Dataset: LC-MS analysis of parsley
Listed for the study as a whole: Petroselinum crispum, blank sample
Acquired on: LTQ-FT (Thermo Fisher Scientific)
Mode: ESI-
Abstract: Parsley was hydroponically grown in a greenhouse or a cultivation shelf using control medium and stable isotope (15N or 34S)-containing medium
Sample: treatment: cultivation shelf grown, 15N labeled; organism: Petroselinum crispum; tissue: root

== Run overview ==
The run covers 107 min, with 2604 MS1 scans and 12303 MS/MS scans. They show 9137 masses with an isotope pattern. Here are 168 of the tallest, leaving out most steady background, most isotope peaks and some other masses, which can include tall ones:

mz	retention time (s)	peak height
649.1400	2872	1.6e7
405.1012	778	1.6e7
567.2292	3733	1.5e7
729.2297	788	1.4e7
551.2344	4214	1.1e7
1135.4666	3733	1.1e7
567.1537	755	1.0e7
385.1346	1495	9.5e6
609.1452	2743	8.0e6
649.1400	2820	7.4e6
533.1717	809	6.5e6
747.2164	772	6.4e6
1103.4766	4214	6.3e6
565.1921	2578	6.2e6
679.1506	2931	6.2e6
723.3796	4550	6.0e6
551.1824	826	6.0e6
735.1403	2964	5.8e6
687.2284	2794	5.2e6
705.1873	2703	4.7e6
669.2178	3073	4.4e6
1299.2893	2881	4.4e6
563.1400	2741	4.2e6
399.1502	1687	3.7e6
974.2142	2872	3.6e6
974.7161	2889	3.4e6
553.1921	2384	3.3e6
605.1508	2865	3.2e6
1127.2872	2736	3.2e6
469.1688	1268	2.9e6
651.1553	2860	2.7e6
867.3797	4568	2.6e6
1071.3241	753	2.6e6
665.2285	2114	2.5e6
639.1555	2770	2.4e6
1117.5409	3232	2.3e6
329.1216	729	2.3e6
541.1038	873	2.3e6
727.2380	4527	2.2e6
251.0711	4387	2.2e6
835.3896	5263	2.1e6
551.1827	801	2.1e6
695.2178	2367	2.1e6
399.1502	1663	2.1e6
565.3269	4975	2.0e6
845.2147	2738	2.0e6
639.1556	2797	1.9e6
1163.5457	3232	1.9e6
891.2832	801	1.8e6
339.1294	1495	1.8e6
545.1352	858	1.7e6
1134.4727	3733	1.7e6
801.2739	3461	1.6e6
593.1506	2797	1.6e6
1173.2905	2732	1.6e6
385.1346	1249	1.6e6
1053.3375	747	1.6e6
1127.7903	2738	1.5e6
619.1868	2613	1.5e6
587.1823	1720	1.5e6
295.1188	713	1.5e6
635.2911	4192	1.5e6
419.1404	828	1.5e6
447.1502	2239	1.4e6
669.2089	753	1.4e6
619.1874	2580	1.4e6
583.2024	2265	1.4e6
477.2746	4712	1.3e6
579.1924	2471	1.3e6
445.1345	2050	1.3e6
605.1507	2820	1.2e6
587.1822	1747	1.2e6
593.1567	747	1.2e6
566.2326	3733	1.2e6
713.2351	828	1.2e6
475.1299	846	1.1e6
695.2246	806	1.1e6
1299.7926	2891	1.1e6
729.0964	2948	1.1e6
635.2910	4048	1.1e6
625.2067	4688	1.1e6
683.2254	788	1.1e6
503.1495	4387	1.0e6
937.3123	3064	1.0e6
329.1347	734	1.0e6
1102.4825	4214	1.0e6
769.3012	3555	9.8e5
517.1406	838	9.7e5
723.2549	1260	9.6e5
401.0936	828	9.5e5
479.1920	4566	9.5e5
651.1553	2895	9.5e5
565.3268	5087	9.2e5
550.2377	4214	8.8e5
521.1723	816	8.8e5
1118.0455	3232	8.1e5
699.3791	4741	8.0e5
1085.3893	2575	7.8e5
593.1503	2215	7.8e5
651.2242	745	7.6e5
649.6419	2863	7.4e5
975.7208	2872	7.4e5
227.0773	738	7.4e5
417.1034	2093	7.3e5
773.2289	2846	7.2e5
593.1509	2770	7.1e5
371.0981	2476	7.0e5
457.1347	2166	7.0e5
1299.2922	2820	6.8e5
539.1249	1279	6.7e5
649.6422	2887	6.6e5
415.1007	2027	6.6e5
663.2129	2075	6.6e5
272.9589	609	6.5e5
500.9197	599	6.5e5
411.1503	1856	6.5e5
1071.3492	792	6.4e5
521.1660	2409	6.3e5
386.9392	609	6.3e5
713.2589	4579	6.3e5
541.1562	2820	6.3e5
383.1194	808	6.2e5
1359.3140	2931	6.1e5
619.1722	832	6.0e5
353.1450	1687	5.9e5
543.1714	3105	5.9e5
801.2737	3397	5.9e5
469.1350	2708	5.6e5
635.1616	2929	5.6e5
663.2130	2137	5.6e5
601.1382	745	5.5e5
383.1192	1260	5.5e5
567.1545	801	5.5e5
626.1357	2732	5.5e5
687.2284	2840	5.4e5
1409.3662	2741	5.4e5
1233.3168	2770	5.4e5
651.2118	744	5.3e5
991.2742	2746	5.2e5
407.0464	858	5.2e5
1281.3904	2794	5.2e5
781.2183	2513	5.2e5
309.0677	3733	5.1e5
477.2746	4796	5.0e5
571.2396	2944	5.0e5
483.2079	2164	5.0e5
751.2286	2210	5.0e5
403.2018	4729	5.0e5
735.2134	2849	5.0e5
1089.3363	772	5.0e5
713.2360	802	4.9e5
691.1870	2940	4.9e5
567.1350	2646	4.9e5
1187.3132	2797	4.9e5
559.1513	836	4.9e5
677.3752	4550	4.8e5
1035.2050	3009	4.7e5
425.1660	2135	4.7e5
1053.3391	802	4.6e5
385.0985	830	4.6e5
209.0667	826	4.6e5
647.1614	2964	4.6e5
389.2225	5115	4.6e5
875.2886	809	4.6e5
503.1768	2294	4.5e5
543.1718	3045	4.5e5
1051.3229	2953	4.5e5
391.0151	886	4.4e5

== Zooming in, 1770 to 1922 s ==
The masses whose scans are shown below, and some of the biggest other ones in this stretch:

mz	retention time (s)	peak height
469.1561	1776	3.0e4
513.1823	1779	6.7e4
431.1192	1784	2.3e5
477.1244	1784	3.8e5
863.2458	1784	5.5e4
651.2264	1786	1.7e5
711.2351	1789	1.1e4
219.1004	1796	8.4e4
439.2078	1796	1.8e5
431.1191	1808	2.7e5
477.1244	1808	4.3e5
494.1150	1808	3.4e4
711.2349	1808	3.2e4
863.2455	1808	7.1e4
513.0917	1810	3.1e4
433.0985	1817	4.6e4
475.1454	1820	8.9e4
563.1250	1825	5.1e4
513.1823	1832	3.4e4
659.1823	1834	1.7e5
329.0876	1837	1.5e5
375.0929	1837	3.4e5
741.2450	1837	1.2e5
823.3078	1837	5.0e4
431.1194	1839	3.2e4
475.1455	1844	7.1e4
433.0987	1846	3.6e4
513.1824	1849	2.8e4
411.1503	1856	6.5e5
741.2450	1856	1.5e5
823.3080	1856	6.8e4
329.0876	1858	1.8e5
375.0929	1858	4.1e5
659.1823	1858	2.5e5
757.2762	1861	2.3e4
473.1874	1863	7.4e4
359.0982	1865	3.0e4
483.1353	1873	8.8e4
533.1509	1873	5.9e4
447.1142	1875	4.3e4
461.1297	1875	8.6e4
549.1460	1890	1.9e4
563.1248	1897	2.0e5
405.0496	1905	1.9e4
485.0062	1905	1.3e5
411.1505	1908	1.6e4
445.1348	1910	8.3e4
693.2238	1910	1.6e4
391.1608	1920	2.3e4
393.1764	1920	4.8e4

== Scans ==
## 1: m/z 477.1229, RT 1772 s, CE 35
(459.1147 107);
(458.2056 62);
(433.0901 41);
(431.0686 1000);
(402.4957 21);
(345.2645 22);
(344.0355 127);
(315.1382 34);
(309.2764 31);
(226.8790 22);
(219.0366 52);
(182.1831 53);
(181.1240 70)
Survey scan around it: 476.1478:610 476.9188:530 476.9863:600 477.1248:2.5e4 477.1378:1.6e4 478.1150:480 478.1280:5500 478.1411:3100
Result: Ranked ion formulas (unconfirmed): C23H23ClFN2O6- 0.15. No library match.

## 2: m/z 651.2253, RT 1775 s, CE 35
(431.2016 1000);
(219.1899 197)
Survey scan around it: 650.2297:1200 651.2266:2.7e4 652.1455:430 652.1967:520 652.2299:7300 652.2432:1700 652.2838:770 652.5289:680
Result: Ranked ion formulas (unconfirmed): C40H32FN4O2S- 0.87. The first would be C40H33FN4O2S as [M-H]-. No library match.

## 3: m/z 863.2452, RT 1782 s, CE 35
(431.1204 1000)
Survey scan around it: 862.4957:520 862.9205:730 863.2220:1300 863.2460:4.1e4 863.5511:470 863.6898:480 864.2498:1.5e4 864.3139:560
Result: Ion formula probably C36H47O24-. Estimated probability 0.86. Likely class: Prenol lipids.
Annotated peaks: 431.1204 C18H23O12-

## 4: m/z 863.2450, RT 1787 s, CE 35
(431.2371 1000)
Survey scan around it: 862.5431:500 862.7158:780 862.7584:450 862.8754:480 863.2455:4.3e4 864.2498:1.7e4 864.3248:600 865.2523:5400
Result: Ion formula probably C36H47O24-. This scan alone may not settle the call. Estimated probability 0.84.
Annotated peaks: 431.2371 C32H31O-

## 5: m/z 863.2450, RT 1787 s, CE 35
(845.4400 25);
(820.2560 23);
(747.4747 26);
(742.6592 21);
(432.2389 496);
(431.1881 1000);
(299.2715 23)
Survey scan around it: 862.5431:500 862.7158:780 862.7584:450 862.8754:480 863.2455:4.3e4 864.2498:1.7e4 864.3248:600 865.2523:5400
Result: Ion formula probably C36H47O24-. This scan alone may not settle the call. Estimated probability 0.84.
Annotated peaks: 431.1881 C27H27O5-

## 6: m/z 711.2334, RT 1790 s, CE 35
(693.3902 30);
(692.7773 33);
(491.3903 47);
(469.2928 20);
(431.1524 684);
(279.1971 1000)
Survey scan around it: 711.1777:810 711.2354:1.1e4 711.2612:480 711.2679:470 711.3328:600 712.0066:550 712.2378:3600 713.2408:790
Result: Ranked ion formulas (unconfirmed): C42H35N2O9- 0.21. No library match.

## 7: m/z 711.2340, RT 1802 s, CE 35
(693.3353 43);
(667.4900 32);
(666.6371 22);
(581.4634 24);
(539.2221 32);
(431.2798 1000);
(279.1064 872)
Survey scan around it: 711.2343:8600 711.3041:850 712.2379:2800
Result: Ranked ion formulas (unconfirmed): C23H44N4O19P- 0.17. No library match.

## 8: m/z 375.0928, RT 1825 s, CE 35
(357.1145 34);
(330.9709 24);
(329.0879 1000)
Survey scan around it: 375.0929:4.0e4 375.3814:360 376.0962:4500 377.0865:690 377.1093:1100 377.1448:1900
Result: Ion formula probably C15H19O11-. Estimated probability 0.64.
Annotated peaks: 329.0879 C14H17O9- (CH2O2 lost)

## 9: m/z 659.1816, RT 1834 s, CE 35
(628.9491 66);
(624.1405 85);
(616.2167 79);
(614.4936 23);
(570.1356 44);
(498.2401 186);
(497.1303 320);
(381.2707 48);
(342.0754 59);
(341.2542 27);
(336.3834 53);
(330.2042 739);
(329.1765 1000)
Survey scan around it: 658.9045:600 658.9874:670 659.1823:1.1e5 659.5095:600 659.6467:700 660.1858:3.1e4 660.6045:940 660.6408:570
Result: Ion formula probably C28H35O18-. Estimated probability 0.53.
Annotated peaks: 329.1765 C20H25O4-; 497.1303 C22H25O13-

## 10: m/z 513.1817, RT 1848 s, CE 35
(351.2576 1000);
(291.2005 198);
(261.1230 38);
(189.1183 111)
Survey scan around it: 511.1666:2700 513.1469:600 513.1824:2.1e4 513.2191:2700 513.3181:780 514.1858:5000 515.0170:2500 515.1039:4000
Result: No confident formula. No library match.

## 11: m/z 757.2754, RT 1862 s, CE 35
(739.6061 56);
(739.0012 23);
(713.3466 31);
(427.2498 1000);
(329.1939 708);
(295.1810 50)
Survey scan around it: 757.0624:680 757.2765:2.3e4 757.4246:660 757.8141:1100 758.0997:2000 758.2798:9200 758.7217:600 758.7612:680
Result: Ranked ion formulas (unconfirmed): C44H41N2O10- 0.29. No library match.

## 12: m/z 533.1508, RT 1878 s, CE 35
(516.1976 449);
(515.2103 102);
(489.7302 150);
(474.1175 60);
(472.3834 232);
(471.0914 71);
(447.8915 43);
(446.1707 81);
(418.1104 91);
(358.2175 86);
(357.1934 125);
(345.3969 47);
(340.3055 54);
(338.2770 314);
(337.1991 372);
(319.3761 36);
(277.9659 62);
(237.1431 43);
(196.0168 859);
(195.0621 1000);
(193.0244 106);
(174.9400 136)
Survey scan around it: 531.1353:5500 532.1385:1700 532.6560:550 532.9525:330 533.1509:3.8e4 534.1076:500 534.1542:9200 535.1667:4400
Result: Ion formula probably C22H29O15-. Some main peaks are unassigned, so the spectrum may be mixed.

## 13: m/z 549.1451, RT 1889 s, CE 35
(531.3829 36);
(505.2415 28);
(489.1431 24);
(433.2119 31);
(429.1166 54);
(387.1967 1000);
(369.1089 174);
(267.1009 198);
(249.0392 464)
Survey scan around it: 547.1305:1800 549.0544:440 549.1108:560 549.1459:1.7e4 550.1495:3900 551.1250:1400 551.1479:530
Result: Ranked ion formulas (unconfirmed): C27H25N4O7S- 0.13. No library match.

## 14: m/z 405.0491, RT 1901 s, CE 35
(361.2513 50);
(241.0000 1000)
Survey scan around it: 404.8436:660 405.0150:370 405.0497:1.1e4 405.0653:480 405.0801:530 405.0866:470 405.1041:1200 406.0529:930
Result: C15H17O11S-; most likely C15H18O11S as [M-H]-. No structure assigned. Estimated probability 0.72.
Annotated peaks: 241.0000 C9H5O8-
Candidates for C15H18O11S [M-H]-, with the chance of each: 1-O-p-Coumaroyl-(b-glucose 6-O-sulfate), O=C(C=Cc1ccc(O)cc1)OC1OC(COS(=O)(=O)O)C(O)C(O)C1O, p=0.18; O=C(C=Cc1ccc(O)cc1)OC1OC(CO)C(O)C(O)C1OS(=O)(=O)O, p=0.08; other, p=0.74

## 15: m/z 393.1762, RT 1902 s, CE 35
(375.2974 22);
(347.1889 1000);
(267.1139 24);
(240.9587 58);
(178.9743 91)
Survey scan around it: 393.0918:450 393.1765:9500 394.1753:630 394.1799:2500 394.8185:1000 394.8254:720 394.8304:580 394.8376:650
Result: Ion formula probably C17H29O10-. Another ion of the same compound would help confirm this. Some main peaks are unassigned, so the spectrum may be mixed.

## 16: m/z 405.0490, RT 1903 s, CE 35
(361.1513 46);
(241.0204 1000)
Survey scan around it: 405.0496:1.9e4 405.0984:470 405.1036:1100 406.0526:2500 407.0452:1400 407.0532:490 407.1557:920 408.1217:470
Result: Ion formula probably C15H17O11S-. This scan alone may not settle the call. Estimated probability 0.70.
Annotated peaks: 241.0204 C6H9O10-
Candidates for C15H18O11S [M-H]-, with the chance of each: 1-O-p-Coumaroyl-(b-glucose 6-O-sulfate), O=C(C=Cc1ccc(O)cc1)OC1OC(COS(=O)(=O)O)C(O)C(O)C1O, p=0.11; O=C(C=Cc1ccc(O)cc1)OC1OC(CO)C(O)C(O)C1OS(=O)(=O)O, p=0.05; other, p=0.84

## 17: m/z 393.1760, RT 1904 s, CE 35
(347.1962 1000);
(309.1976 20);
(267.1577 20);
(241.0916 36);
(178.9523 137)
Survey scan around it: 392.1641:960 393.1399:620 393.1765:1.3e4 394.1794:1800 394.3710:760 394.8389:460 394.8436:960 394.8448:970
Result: Ion formula probably C17H29O10-. Another ion of the same compound would help confirm this. Some main peaks are unassigned, so the spectrum may be mixed.

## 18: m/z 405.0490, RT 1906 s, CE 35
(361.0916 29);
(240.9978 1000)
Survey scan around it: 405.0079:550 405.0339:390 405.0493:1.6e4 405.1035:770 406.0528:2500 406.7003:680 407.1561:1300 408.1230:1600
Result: Ion formula probably C15H17O11S-. This scan alone may not settle the call.

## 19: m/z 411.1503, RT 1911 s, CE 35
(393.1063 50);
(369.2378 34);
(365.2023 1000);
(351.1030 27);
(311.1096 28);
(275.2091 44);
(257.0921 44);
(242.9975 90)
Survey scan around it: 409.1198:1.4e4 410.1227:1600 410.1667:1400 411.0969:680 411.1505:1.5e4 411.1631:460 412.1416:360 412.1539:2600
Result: Ion formula probably C16H27O12-. This scan alone may not settle the call. Some main peaks are unassigned, so the spectrum may be mixed.

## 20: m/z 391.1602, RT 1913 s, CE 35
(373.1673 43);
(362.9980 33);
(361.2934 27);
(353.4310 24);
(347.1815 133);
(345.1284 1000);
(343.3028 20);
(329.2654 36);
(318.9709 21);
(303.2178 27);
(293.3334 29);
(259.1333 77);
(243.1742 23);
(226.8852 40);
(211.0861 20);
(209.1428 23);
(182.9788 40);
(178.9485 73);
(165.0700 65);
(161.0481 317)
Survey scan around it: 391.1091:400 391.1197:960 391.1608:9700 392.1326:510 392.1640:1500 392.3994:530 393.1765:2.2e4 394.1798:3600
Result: Ranked ion formulas (unconfirmed): C13H33N2O5P2S- 0.15. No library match.

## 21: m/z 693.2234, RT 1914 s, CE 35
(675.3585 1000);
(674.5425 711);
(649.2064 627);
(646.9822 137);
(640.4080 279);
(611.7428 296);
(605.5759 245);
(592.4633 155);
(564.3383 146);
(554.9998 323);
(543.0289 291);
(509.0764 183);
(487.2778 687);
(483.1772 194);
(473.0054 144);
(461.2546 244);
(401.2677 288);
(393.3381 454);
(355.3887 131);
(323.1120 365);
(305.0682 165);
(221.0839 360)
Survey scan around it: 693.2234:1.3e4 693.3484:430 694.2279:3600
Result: Ion formula probably C29H41O19-. Some main peaks are unassigned, so the spectrum may be mixed.

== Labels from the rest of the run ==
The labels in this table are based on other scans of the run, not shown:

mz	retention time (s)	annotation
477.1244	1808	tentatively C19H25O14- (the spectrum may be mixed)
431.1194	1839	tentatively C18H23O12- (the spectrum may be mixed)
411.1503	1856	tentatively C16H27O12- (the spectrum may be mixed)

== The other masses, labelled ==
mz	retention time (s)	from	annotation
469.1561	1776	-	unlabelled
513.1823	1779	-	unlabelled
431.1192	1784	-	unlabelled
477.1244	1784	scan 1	unlabelled
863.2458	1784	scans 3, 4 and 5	tentatively C36H47O24-
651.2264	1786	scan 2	unlabelled
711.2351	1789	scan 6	unlabelled
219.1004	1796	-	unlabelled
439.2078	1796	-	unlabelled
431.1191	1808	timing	probably [M-H]- of the molecule that gives 477.1244 (tentatively C18H24O12)
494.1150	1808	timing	probably [M+NO3]- of the molecule that gives 477.1244 (tentatively C18H24O12)
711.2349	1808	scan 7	unlabelled
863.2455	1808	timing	probably [2M-H]- of the molecule that gives 477.1244 (tentatively C18H24O12)
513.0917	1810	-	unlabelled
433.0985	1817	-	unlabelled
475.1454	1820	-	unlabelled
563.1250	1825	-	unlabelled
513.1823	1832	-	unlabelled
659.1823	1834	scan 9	tentatively C28H35O18-
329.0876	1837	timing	probably an in-source fragment of the molecule that gives 375.0929 (tentatively C15H19O11-)
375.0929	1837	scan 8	tentatively C15H19O11-
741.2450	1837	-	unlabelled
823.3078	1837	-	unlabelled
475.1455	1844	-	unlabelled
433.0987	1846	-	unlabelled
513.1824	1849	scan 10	unlabelled
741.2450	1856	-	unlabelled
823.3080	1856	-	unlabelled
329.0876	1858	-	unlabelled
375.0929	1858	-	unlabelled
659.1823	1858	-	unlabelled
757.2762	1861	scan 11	unlabelled
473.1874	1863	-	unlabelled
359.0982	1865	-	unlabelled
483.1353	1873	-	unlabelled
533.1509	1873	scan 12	tentatively C22H29O15- (the spectrum may be mixed)
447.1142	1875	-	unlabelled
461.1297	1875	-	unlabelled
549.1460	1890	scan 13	unlabelled
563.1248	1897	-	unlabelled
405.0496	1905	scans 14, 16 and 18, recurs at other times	probably C15H18O11S [M-H]- (perhaps background, or a peak's tail)
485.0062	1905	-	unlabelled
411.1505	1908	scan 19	tentatively C16H27O12- (the spectrum may be mixed)
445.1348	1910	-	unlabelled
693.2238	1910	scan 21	tentatively C29H41O19- (the spectrum may be mixed)
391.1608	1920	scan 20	unlabelled
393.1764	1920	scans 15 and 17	tentatively C17H29O10- (the spectrum may be mixed)

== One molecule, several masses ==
- At 1808 s, 4 masses probably come from one molecule, C18H24O12: 477.1244 [M+HCOO]-, 431.1191 [M-H]-, 494.1150 [M+NO3]- and 863.2455 [2M-H]-.